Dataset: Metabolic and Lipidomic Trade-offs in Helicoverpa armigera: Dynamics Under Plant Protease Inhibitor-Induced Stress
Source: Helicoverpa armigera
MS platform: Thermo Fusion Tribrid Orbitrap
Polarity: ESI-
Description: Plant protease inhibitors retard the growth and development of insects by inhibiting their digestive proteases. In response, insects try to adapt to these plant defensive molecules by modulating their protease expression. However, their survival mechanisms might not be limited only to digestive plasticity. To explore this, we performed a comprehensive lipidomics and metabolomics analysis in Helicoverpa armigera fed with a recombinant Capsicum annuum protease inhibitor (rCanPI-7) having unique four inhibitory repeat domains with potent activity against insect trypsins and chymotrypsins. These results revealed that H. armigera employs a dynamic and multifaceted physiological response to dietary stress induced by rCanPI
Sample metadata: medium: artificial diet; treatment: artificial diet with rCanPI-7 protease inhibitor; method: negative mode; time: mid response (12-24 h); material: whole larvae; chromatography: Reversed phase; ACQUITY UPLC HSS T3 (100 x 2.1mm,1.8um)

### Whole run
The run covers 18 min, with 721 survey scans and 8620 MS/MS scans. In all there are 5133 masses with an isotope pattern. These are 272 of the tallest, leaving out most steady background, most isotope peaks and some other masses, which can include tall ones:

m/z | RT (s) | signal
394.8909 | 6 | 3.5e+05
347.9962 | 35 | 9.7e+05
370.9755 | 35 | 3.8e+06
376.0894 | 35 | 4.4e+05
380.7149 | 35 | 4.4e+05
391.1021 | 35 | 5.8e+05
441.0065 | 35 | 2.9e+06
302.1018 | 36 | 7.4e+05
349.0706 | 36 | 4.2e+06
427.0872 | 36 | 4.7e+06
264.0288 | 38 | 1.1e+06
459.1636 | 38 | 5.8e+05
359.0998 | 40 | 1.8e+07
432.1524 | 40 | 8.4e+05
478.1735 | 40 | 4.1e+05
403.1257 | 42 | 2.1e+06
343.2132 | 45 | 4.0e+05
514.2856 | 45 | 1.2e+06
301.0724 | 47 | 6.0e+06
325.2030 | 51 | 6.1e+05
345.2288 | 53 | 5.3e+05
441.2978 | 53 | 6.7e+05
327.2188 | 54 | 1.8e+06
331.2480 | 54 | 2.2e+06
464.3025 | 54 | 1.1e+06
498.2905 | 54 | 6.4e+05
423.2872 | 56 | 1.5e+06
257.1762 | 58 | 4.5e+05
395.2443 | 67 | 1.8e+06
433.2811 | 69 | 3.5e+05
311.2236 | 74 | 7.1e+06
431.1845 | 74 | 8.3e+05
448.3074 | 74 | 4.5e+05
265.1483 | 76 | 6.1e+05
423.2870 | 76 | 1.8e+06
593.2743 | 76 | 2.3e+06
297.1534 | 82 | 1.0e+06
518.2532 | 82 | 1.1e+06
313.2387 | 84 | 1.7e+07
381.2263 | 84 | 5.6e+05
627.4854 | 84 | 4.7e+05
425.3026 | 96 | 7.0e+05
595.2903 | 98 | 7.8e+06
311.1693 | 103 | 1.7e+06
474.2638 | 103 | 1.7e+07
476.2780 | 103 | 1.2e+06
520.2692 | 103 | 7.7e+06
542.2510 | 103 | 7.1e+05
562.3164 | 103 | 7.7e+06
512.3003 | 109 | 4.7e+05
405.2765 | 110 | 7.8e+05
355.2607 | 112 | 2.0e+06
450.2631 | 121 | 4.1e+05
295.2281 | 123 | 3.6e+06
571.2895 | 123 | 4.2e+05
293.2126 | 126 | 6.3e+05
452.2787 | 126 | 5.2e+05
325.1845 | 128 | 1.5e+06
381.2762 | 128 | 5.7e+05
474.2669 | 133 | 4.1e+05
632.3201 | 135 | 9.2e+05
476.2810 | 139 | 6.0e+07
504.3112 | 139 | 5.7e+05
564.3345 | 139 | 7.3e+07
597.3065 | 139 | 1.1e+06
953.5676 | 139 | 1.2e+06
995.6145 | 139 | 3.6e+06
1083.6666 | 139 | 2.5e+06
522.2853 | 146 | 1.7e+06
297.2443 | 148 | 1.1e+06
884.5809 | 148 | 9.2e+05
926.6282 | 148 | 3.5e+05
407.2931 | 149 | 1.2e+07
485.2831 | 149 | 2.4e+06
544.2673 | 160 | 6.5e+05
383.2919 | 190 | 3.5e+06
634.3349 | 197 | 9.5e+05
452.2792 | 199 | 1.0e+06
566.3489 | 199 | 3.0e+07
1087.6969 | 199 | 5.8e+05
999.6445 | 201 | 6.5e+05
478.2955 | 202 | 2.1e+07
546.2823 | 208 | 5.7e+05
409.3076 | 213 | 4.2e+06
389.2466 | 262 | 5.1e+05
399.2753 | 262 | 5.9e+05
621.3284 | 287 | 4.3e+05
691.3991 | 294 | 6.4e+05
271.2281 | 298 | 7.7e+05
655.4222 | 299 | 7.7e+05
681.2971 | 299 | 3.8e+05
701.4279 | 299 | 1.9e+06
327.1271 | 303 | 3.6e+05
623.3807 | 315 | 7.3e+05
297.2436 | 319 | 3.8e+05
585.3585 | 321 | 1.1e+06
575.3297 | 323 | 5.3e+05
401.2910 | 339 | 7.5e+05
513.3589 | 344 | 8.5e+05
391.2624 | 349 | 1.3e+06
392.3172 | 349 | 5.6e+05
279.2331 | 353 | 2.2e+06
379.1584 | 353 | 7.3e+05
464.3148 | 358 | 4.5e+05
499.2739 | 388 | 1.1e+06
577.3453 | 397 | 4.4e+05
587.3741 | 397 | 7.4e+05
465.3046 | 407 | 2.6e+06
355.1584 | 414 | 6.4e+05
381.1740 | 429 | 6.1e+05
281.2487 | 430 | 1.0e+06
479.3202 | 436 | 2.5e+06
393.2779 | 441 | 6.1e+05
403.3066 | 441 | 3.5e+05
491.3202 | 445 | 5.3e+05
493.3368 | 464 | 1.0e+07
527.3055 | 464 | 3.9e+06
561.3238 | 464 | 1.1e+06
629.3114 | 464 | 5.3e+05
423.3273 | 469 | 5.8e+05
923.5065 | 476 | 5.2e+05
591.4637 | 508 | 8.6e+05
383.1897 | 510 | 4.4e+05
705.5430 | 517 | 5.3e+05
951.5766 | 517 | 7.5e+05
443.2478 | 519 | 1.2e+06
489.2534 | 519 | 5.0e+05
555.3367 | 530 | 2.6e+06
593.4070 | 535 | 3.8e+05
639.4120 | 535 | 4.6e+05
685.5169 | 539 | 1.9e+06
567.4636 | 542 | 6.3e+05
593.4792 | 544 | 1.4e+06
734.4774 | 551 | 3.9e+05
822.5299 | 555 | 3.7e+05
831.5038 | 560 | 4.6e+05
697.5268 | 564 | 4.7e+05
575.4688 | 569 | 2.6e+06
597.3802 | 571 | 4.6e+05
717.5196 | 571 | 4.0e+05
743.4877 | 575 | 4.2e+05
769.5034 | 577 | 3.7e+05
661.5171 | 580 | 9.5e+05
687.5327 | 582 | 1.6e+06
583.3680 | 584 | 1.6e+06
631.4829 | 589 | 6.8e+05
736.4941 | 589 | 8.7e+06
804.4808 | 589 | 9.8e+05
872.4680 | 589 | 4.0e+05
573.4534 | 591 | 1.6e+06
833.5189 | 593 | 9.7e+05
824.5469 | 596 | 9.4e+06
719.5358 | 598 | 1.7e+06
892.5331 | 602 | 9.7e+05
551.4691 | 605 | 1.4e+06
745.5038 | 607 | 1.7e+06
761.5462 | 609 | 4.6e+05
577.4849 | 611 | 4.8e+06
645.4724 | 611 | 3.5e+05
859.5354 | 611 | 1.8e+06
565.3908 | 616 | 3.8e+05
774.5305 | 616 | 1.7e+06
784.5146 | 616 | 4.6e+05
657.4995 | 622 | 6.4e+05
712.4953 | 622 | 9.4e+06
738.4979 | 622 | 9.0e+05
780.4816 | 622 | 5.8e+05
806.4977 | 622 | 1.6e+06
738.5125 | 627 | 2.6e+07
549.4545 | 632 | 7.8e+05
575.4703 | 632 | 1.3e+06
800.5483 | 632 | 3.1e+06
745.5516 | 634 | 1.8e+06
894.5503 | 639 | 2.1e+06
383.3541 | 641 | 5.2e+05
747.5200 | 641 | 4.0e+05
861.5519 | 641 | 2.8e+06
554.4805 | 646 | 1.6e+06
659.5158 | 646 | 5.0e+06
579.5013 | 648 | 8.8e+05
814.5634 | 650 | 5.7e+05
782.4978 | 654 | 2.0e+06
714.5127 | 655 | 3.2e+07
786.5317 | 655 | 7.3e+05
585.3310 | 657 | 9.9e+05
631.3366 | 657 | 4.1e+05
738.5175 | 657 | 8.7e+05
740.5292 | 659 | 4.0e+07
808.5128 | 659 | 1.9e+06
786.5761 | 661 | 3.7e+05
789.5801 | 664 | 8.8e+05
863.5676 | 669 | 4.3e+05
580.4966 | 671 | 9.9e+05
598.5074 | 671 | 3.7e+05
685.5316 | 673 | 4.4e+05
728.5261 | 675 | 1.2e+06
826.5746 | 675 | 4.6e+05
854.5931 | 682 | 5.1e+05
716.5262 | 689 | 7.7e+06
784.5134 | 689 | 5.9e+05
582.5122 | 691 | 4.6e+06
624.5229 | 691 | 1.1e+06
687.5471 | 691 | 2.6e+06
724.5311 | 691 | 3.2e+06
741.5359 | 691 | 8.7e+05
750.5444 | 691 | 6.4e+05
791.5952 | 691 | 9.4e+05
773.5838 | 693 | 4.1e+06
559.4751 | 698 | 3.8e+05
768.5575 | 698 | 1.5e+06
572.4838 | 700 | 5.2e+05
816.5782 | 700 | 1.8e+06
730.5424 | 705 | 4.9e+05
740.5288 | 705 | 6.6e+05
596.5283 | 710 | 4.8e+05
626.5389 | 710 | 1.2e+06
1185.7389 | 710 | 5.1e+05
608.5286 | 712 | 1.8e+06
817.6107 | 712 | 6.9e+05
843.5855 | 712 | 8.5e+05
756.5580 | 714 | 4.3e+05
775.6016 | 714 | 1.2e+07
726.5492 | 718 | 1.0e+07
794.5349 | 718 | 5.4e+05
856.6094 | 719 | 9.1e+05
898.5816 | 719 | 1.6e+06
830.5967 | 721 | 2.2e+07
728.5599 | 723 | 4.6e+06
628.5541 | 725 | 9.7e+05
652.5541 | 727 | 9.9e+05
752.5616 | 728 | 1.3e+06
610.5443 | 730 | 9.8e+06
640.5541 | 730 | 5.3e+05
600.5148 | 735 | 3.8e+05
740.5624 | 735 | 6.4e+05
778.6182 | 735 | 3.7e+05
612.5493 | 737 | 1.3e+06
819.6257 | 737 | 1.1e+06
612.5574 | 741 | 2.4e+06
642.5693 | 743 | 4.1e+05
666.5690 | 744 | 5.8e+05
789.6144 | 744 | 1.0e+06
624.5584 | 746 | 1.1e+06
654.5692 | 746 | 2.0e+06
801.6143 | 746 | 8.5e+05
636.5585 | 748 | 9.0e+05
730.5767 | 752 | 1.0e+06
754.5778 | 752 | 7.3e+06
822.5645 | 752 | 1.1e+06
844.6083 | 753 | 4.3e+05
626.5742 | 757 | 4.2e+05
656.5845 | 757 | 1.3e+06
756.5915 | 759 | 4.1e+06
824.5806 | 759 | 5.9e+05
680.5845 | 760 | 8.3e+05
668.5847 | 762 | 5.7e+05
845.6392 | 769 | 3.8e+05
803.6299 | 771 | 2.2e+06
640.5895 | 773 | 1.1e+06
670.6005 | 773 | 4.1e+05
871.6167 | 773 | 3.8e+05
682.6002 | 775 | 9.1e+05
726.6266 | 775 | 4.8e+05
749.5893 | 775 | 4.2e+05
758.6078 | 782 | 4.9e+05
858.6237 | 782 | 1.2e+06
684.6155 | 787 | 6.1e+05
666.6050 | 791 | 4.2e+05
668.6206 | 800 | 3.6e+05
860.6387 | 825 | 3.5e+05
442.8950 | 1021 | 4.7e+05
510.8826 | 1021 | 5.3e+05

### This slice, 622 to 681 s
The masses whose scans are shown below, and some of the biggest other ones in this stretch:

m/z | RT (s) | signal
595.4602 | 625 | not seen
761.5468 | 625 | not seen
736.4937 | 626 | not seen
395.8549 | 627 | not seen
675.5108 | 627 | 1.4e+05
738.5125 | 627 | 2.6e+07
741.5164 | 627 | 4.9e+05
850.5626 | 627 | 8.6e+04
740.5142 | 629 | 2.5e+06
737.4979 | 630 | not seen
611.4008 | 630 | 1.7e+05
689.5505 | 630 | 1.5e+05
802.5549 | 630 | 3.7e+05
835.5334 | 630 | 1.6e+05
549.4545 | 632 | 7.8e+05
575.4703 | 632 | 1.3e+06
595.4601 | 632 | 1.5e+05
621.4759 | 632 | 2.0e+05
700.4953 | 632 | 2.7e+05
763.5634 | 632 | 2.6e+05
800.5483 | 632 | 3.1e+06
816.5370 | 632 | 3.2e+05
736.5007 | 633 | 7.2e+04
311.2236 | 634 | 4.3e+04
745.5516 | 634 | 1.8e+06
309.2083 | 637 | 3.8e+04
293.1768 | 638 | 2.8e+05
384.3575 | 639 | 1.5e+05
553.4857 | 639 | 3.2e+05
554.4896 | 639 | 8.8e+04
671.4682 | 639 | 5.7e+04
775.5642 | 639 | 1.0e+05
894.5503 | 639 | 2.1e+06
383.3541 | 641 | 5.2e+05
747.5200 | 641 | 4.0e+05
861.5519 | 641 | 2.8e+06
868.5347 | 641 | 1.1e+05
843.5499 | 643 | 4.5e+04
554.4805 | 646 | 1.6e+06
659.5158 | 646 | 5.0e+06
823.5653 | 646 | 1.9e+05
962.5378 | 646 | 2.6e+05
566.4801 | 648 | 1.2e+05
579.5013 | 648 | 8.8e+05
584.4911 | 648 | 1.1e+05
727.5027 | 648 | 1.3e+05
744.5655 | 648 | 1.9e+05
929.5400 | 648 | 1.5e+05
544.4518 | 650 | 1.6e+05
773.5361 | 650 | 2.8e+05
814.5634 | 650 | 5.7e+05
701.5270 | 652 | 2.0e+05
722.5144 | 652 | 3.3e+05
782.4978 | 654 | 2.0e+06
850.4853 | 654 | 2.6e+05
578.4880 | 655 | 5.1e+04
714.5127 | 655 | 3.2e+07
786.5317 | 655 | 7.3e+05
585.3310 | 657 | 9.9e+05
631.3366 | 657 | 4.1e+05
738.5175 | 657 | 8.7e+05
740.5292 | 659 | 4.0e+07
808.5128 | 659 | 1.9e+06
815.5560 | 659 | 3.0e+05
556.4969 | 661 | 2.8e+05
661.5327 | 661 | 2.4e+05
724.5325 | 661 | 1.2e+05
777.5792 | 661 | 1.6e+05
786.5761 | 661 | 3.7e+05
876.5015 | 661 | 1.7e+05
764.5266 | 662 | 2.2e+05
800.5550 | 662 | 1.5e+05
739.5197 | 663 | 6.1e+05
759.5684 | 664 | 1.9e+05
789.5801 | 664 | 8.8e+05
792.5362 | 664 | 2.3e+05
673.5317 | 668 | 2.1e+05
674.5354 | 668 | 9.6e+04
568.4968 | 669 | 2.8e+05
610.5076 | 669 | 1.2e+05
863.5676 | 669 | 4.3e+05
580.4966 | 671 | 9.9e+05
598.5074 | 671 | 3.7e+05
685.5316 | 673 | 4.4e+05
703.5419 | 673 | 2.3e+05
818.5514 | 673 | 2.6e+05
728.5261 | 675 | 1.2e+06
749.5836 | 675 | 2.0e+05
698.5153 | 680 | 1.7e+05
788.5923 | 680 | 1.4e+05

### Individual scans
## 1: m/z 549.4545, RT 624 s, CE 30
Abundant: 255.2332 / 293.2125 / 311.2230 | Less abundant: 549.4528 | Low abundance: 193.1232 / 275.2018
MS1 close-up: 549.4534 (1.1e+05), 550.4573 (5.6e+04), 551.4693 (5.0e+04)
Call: Composition C34H61O5-; not identified further. Estimated probability 1.00.
Fragment ions:
- 193.1232 = C12H17O2-
- 255.2332 = C16H31O2-
- 293.2125 = C18H29O3-
- 311.2230 = C18H31O4-
- 549.4528 = C34H61O5- precursor

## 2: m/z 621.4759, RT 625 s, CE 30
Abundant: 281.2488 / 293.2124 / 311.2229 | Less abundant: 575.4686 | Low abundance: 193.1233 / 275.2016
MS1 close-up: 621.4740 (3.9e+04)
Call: Best ion formula, uncertain: C37H65O7-. Estimated probability 0.85.
Fragment ions:
- 281.2488 = C18H33O2-
- 293.2124 = C18H29O3-
- 311.2229 = C18H31O4-
- 575.4686 = C36H63O5-

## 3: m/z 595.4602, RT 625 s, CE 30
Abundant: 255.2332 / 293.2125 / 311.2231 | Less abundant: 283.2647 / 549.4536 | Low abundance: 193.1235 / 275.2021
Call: Best ion formula, uncertain: C35H63O7-. Estimated probability 0.84.
Fragment ions:
- 255.2332 = C16H31O2-
- 275.2021 = C18H27O2-
- 283.2647 = C18H35O2-
- 293.2125 = C18H29O3-
- 311.2231 = C18H31O4-
- 549.4536 = C34H61O5-

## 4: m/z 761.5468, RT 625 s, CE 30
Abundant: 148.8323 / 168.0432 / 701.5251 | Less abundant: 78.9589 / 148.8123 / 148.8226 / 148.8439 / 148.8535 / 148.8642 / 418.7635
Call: A weak lead: PE-Cer 36:2;O3, C38H75N2O7P, [M+CH3COO]-. Estimated probability 0.58.
Fragment ions:
- 78.9589 = O3P-
- 168.0432 = C4H11NO4P-
- 701.5251 = C38H74N2O7P-

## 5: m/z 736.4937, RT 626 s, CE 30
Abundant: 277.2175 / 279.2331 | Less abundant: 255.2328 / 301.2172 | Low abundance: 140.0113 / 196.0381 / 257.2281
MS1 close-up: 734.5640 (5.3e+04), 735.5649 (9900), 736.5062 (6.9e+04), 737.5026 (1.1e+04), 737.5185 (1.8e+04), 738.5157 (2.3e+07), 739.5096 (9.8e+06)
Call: Level 3: PE 18:2_18:3 | C41H72NO8P | [M-H]-.
Fragment ions:
- 255.2328 = C16H31O2-
- 257.2281 = C19H29-
- 277.2175 = C18H29O2-
- 279.2331 = C18H31O2-
- 301.2172 = C20H29O2-

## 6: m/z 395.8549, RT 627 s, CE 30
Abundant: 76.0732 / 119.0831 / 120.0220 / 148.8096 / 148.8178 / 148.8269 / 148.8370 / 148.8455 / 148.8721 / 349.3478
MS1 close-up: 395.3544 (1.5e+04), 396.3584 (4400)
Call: Reads as inorganic or metal-containing ion. Estimated probability 0.65.

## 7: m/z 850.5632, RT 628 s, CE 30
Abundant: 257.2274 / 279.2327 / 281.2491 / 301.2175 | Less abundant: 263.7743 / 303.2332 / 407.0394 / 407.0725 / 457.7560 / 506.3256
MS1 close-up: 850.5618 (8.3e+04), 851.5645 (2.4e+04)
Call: Ion C47H81NO10P-, likely [M+HCOO]- of C46H80NO8P; structure open. Estimated probability 0.98.
Fragment ions:
- 257.2274 = C19H29-
- 279.2327 = C18H31O2-
- 281.2491 = C18H33O2-
- 301.2175 = C20H29O2-
- 303.2332 = C20H31O2-
- 506.3256 = C25H49NO7P-

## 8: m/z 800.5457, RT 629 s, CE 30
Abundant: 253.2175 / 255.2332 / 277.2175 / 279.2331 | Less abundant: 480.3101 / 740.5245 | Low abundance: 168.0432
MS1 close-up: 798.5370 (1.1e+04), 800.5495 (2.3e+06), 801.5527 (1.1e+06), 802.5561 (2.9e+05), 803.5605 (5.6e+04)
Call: phosphatidylcholine; PC 34:3; C42H78NO8P; [M+HCOO]-. Only the total of carbons and double bonds is known.
Fragment ions:
- 253.2175 = C16H29O2-
- 255.2332 = C16H31O2-
- 277.2175 = C18H29O2-
- 279.2331 = C18H31O2-
- 480.3101 = C23H47NO7P-
- 740.5245 = C41H75NO8P-

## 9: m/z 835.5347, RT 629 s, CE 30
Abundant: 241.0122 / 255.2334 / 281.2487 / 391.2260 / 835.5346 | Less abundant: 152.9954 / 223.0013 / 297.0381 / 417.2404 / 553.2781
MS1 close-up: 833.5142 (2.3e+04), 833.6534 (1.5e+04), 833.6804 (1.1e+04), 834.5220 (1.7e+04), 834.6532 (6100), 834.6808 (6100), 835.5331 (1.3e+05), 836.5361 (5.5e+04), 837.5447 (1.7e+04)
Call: phosphatidylinositol; PI 16:0_18:1; C43H81O13P; [M-H]-. Double-bond positions are not determined.
Fragment ions:
- 152.9954 = C3H6O5P-
- 223.0013 = C6H8O7P-
- 241.0122 = C6H10O8P-
- 255.2334 = C16H31O2-
- 281.2487 = C18H33O2-
- 297.0381 = C9H14O9P-
- 391.2260 = C19H36O6P-
- 417.2404 = C21H38O6P-
- 553.2781 = C25H46O11P-
- 835.5346 = C43H80O13P- precursor

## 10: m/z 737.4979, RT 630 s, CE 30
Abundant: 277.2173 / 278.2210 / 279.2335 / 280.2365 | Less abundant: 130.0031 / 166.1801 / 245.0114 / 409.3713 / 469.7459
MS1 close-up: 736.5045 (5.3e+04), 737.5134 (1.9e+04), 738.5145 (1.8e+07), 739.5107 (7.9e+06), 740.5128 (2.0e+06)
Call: Lipid PE 36:5 (C41H72NO8P, [M-H]-); chains and positions are not fixed. The selected precursor is its M+1 isotope peak. Estimated probability 0.93.

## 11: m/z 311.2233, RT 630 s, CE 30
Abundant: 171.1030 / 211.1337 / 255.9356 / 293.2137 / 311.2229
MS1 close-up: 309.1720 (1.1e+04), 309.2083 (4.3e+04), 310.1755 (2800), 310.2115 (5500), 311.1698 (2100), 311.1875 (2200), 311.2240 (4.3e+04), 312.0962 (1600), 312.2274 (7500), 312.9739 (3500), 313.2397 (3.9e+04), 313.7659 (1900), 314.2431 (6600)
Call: Composition C18H31O4-; not identified further. May be an in-source fragment. Estimated probability 1.00.
Fragment ions:
- 171.1030 = C9H15O3-
- 211.1337 = C12H19O3-
- 293.2137 = C18H29O3-
- 311.2229 = C18H31O4- precursor

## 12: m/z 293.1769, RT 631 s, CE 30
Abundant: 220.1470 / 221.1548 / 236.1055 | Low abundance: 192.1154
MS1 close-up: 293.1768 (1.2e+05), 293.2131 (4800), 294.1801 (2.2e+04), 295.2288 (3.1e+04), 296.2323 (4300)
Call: Tentative formulas, best first: C17H25O4-, score 0.85. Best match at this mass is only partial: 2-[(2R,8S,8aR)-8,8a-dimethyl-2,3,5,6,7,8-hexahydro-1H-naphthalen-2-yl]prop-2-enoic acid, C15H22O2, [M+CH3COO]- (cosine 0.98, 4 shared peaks).

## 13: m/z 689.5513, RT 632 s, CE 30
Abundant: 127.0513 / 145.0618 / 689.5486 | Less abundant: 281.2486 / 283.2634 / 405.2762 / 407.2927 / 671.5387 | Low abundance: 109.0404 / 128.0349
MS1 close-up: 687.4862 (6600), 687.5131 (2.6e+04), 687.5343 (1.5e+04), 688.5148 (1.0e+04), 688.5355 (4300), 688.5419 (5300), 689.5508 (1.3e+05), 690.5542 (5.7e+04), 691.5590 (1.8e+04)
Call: Best ion formula, uncertain: C41H73N2O6-. Estimated probability 0.58.
Fragment ions:
- 109.0404 = C5H5N2O-
- 127.0513 = C5H7N2O2-
- 128.0349 = C5H6NO3-
- 145.0618 = C5H9N2O3-
- 281.2486 = C18H33O2-
- 283.2634 = C18H35O2-
- 405.2762 = C23H37N2O4-
- 407.2927 = C23H39N2O4-
- 671.5387 = C41H71N2O5-
- 689.5486 = C41H73N2O6- precursor

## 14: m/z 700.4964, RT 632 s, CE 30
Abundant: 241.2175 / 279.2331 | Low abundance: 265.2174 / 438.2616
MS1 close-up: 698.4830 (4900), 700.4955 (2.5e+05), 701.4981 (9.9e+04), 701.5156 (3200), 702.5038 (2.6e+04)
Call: Level 3: PE 15:0_18:2 | C38H72NO8P | [M-H]-. Chain lengths come from the fragments; sn-positions and double-bond positions are open.
Fragment ions:
- 241.2175 = C15H29O2-
- 279.2331 = C18H31O2-
- 438.2616 = C20H41NO7P-

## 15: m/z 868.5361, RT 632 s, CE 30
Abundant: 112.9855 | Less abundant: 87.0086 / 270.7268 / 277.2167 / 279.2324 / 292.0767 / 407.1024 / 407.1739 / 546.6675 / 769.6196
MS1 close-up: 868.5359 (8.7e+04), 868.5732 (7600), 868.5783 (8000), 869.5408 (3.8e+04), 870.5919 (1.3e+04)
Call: Best ion formula, uncertain: C46H79NO12P-. A better scan would help confirm this. Much of the strong signal is not assigned to this ion.

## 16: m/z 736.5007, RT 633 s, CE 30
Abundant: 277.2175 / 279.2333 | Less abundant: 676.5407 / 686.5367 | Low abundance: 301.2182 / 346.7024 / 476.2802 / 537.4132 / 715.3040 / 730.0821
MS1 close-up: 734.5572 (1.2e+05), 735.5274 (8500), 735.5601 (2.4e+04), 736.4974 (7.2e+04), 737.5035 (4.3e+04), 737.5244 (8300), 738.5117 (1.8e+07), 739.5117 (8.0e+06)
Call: Tentative formulas, best first: C41H70NO10-, score 0.68. If right, neutral C41H71NO10, [M-H]-. If C41H70NO10-: fragment formulas: 301.2182 C20H29O2-, 279.2333 C18H31O2-, 277.2175 C18H29O2-. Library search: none.

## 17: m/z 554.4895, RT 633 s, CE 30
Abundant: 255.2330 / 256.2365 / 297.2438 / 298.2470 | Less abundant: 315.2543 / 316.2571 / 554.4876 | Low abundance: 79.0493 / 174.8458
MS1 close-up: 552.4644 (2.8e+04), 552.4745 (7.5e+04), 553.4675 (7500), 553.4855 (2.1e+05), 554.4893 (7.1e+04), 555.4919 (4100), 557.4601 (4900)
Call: Composition C34H65O5-; not identified further. The selected precursor is its M+1 isotope peak. Estimated probability 0.94.

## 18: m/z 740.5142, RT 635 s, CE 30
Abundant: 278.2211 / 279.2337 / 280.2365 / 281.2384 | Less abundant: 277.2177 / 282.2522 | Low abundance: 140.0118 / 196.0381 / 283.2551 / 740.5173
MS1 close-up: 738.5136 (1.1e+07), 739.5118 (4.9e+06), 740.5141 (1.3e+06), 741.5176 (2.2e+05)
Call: Composition C41H73NO8P-; not identified further. The selected precursor is its M+2 isotope peak.

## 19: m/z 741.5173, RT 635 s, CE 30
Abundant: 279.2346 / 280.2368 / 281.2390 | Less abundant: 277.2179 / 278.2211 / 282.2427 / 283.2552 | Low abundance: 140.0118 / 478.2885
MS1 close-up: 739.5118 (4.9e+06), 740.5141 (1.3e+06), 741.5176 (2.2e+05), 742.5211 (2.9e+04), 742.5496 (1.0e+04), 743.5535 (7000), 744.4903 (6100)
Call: Composition C38H75N2NaO8P-; not identified further. Another ion of the same compound would help confirm this. Estimated probability 0.96.
Fragment ions:
- 277.2179 = C18H29O2-

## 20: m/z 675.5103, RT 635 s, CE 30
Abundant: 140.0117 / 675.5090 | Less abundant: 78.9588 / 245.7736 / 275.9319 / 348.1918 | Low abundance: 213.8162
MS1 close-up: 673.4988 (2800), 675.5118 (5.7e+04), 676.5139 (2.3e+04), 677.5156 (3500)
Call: Probably PE-Cer 34:1;O3, C36H73N2O7P, as [M-H]-. Estimated probability 0.77.
Fragment ions:
- 78.9588 = O3P-
- 140.0117 = C2H7NO4P-
- 675.5090 = C36H72N2O7P- precursor

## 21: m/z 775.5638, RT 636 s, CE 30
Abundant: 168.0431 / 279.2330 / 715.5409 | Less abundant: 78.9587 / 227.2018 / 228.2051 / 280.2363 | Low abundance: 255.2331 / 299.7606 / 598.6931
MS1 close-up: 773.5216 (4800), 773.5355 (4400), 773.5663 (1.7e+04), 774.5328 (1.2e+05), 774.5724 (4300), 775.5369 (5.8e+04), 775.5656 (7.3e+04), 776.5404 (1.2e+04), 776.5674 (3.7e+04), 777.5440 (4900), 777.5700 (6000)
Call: Probably SM 35:2;O3, C40H79N2O7P, as [M+HCOO]-. Estimated probability 0.82.
Fragment ions:
- 78.9587 = O3P-
- 168.0431 = C4H11NO4P-
- 227.2018 = C14H27O2-
- 255.2331 = C16H31O2-
- 279.2330 = C18H31O2-
- 715.5409 = C39H76N2O7P-

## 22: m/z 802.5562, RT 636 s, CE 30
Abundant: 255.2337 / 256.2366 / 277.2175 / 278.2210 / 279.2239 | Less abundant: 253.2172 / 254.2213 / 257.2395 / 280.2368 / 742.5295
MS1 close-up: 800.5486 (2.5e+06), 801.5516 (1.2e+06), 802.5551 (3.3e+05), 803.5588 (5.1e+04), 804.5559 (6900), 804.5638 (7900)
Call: Best ion formula, uncertain: C43H79NO10P-. The selected precursor is its M+2 isotope peak.

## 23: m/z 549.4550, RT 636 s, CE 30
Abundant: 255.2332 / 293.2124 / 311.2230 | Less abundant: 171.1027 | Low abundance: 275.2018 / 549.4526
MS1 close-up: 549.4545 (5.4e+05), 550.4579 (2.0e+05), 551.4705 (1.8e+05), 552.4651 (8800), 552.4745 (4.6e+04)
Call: Composition C34H61O5-; not identified further. Estimated probability 1.00.
Fragment ions:
- 171.1027 = C9H15O3-
- 255.2332 = C16H31O2-
- 275.2018 = C18H27O2-
- 293.2124 = C18H29O3-
- 311.2230 = C18H31O4-
- 549.4526 = C34H61O5- precursor

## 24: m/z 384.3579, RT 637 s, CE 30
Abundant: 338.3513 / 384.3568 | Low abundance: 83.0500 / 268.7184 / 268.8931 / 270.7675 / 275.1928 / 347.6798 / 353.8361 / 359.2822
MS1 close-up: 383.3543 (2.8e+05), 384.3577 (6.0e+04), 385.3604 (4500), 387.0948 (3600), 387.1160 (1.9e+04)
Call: Composition C24H47O3-; not identified further. The selected precursor is its M+1 isotope peak.

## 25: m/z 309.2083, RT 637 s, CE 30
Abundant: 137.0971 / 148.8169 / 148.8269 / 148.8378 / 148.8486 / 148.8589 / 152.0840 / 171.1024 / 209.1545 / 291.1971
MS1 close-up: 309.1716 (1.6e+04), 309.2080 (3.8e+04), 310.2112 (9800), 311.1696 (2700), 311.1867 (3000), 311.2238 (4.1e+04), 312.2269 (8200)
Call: Composition C18H29O4-; not identified further. Much of the strong signal is not assigned to this ion.

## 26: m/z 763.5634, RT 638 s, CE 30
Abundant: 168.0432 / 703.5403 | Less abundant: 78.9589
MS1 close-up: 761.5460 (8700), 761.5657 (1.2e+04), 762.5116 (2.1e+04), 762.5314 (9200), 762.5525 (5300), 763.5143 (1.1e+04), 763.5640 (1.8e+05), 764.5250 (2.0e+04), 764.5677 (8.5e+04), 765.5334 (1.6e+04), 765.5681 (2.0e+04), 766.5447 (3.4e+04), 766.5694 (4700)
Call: Ion C40H80N2O9P-, likely [M+HCOO]- of C39H79N2O7P; structure open. Estimated probability 0.90.
Fragment ions:
- 78.9589 = O3P-
- 168.0432 = C4H11NO4P-
- 703.5403 = C38H76N2O7P-

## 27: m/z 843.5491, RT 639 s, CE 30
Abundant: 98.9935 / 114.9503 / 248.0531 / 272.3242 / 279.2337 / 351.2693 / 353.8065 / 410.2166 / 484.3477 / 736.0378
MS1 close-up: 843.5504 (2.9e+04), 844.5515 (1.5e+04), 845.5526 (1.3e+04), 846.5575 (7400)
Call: Elutes with scan 21, and the two masses fit one molecule, C40H79N2O7P, as [M+HCOO]- there and [M+HCOO+HCOONa]- here. That would make the ion C42H81N2NaO11P-.

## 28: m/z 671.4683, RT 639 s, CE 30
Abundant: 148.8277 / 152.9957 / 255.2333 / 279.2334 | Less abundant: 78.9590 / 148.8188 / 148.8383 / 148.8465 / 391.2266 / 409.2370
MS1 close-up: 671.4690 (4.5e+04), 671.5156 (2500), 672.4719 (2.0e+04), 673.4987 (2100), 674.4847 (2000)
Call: Level 3: PA 16:0_18:2 | C37H69O8P | [M-H]-. Chain lengths come from the fragments; sn-positions and double-bond positions are open.
Fragment ions:
- 78.9590 = O3P-
- 152.9957 = C3H6O5P-
- 255.2333 = C16H31O2-
- 279.2334 = C18H31O2-
- 391.2266 = C19H36O6P-
- 409.2370 = C19H38O7P-

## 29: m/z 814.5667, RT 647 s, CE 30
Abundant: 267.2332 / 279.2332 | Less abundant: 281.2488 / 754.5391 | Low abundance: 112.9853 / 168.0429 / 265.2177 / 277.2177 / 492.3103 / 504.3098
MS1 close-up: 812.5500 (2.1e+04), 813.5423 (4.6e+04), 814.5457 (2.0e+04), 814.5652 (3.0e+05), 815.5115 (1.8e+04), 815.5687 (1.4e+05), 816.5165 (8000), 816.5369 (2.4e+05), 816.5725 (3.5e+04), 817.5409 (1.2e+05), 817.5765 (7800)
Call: Best ion formula, uncertain: C44H81NO10P-.
Fragment ions:
- 267.2332 = C17H31O2-
- 277.2177 = C18H29O2-
- 279.2332 = C18H31O2-
- 281.2488 = C18H33O2-
- 754.5391 = C42H77NO8P-

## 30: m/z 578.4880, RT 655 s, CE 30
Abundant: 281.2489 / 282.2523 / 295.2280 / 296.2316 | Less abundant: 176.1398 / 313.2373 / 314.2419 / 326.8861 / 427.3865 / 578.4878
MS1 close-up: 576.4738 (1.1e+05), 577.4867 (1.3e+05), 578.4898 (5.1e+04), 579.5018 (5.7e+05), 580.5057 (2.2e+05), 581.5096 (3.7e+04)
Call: Composition C36H65O5-; not identified further. The selected precursor is its M+1 isotope peak.

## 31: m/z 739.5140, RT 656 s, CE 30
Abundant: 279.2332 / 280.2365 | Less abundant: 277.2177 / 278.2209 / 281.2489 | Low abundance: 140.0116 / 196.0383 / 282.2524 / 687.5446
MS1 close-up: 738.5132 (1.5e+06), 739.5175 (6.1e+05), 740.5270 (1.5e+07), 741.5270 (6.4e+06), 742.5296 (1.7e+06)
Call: Lipid PE 36:4 (C41H74NO8P, [M-H]-); chains and positions are not fixed. The selected precursor is its M+1 isotope peak. Estimated probability 0.91.

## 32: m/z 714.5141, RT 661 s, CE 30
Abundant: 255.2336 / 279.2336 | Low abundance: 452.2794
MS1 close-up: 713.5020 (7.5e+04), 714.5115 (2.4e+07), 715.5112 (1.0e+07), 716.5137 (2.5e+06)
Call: Tentative formulas, best first: C39H72NO10-, score 0.22; C46H68NO5-, score 0.15. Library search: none.

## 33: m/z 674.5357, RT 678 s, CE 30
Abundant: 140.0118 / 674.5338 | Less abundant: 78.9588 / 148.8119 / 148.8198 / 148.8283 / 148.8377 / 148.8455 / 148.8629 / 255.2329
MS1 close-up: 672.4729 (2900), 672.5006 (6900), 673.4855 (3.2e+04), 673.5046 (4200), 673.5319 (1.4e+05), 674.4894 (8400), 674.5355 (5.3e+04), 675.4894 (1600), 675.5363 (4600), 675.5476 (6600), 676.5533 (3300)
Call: Reads as inorganic or metal-containing ion. Estimated probability 0.65.

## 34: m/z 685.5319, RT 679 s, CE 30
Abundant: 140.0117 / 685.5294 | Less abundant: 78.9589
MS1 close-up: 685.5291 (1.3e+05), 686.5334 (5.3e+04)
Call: Probably PE-Cer 36:2;O2, C38H75N2O6P, as [M-H]-. Estimated probability 0.77.
Fragment ions:
- 78.9589 = O3P-
- 140.0117 = C2H7NO4P-
- 685.5294 = C38H74N2O6P- precursor

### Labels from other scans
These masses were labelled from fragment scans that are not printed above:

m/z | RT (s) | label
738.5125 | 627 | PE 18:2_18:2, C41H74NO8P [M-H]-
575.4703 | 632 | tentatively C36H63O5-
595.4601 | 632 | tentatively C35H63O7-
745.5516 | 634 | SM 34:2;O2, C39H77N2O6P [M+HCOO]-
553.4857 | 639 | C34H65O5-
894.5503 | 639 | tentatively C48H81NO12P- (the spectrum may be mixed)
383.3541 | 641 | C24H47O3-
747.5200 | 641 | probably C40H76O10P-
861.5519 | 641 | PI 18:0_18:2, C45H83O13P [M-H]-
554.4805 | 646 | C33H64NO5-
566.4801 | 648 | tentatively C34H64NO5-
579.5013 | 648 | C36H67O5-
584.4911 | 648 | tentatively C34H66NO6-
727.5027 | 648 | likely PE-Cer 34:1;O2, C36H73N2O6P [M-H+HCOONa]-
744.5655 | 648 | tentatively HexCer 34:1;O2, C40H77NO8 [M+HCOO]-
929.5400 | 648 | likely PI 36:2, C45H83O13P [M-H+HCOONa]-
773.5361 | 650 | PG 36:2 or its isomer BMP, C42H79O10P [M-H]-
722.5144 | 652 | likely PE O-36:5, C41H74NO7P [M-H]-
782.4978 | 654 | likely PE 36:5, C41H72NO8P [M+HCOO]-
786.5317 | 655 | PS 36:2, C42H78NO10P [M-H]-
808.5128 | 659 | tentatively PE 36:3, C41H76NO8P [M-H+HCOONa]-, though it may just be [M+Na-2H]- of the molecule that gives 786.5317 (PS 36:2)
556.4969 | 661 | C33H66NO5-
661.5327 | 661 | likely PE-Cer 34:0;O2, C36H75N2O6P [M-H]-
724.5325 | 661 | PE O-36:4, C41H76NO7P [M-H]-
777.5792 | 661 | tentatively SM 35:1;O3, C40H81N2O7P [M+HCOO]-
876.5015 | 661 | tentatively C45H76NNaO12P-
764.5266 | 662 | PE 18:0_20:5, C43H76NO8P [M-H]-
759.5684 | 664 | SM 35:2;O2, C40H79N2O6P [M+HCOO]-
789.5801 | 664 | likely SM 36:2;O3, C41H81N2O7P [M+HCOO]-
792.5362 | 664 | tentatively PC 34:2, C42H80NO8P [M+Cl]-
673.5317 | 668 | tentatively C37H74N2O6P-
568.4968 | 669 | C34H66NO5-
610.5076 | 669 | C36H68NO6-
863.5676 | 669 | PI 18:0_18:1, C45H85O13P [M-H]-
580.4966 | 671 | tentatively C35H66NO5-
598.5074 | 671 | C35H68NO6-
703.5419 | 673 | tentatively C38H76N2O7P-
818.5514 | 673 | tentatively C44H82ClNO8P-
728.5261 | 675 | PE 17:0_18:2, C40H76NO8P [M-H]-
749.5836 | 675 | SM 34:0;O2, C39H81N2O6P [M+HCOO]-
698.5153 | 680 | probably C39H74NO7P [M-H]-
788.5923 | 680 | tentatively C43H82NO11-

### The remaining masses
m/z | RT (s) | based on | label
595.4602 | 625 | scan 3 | tentatively C35H63O7- (not in the survey scan, so doubtful)
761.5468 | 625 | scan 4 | tentatively PE-Cer 36:2;O3, C38H75N2O7P [M+CH3COO]- (not in the survey scan, so doubtful)
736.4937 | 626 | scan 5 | PE 18:2_18:3, C41H72NO8P [M-H]- (not in the survey scan, so doubtful)
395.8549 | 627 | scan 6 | probably an inorganic or metal-containing ion (not in the survey scan, so doubtful)
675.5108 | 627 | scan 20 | likely PE-Cer 34:1;O3, C36H73N2O7P [M-H]-
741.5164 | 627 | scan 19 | probably C38H75N2NaO8P-
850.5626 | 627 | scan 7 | probably C46H80NO8P [M+HCOO]-
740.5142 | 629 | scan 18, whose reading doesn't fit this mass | unlabelled
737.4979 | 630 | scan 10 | perhaps an isotope peak of C41H71NO8P- (not in the survey scan, so doubtful)
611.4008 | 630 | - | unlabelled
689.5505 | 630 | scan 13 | tentatively C41H73N2O6-
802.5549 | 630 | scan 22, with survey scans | probably an isotope peak of 800.5483
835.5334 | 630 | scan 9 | PI 16:0_18:1, C43H81O13P [M-H]-
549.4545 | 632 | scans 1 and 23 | C34H61O5-
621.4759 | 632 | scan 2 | tentatively C37H65O7-
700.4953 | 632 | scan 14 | PE 15:0_18:2, C38H72NO8P [M-H]-
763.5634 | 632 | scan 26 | probably C39H79N2O7P [M+HCOO]-
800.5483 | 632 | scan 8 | PC 34:3, C42H78NO8P [M+HCOO]-
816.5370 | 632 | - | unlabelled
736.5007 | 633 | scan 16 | unlabelled
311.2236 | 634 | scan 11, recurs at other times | C18H31O4- (perhaps background, or a peak's tail)
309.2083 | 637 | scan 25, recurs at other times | probably C18H29O4- (the spectrum may be mixed) (perhaps background, or a peak's tail)
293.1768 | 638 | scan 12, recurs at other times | unlabelled (perhaps background, or a peak's tail)
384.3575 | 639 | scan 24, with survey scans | probably an isotope peak of 383.3541
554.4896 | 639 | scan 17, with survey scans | probably an isotope peak of 553.4857
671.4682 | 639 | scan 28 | PA 16:0_18:2, C37H69O8P [M-H]-
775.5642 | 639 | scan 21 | likely SM 35:2;O3, C40H79N2O7P [M+HCOO]-
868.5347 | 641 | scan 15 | tentatively C46H79NO12P- (the spectrum may be mixed)
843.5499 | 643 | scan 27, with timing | probably [M+HCOO+HCOONa]- of the molecule that gives 775.5642 (likely SM 35:2;O3)
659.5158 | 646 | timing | probably [M-H]- of the molecule that gives 727.5027 (likely PE-Cer 34:1;O2)
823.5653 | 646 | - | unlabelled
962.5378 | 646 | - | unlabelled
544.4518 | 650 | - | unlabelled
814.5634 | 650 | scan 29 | tentatively C44H81NO10P-
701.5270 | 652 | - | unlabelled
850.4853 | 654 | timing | probably [M+HCOO+HCOONa]- of the molecule that gives 782.4978 (likely PE 36:5)
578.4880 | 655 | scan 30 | perhaps an isotope peak of C36H65O5-
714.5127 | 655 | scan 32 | unlabelled
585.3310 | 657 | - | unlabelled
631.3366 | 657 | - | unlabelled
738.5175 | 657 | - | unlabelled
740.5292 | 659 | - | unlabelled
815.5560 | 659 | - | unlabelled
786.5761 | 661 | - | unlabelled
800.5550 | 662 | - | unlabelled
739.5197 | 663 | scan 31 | perhaps an isotope peak of C41H73NO8P-
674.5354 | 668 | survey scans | probably an isotope peak of 673.5317
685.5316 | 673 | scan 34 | likely PE-Cer 36:2;O2, C38H75N2O6P [M-H]-

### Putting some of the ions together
- At 639 s, 2 masses probably come from one molecule, likely SM 35:2;O3 (C40H79N2O7P): 775.5642 [M+HCOO]- and 843.5499 [M+HCOO+HCOONa]-.
- At 648 s, 2 masses probably come from one molecule, likely PE-Cer 34:1;O2 (C36H73N2O6P): 727.5027 [M-H+HCOONa]- and 659.5158 [M-H]-.
- At 654 s, 2 masses probably come from one molecule, likely PE 36:5 (C41H72NO8P): 782.4978 [M+HCOO]- and 850.4853 [M+HCOO+HCOONa]-.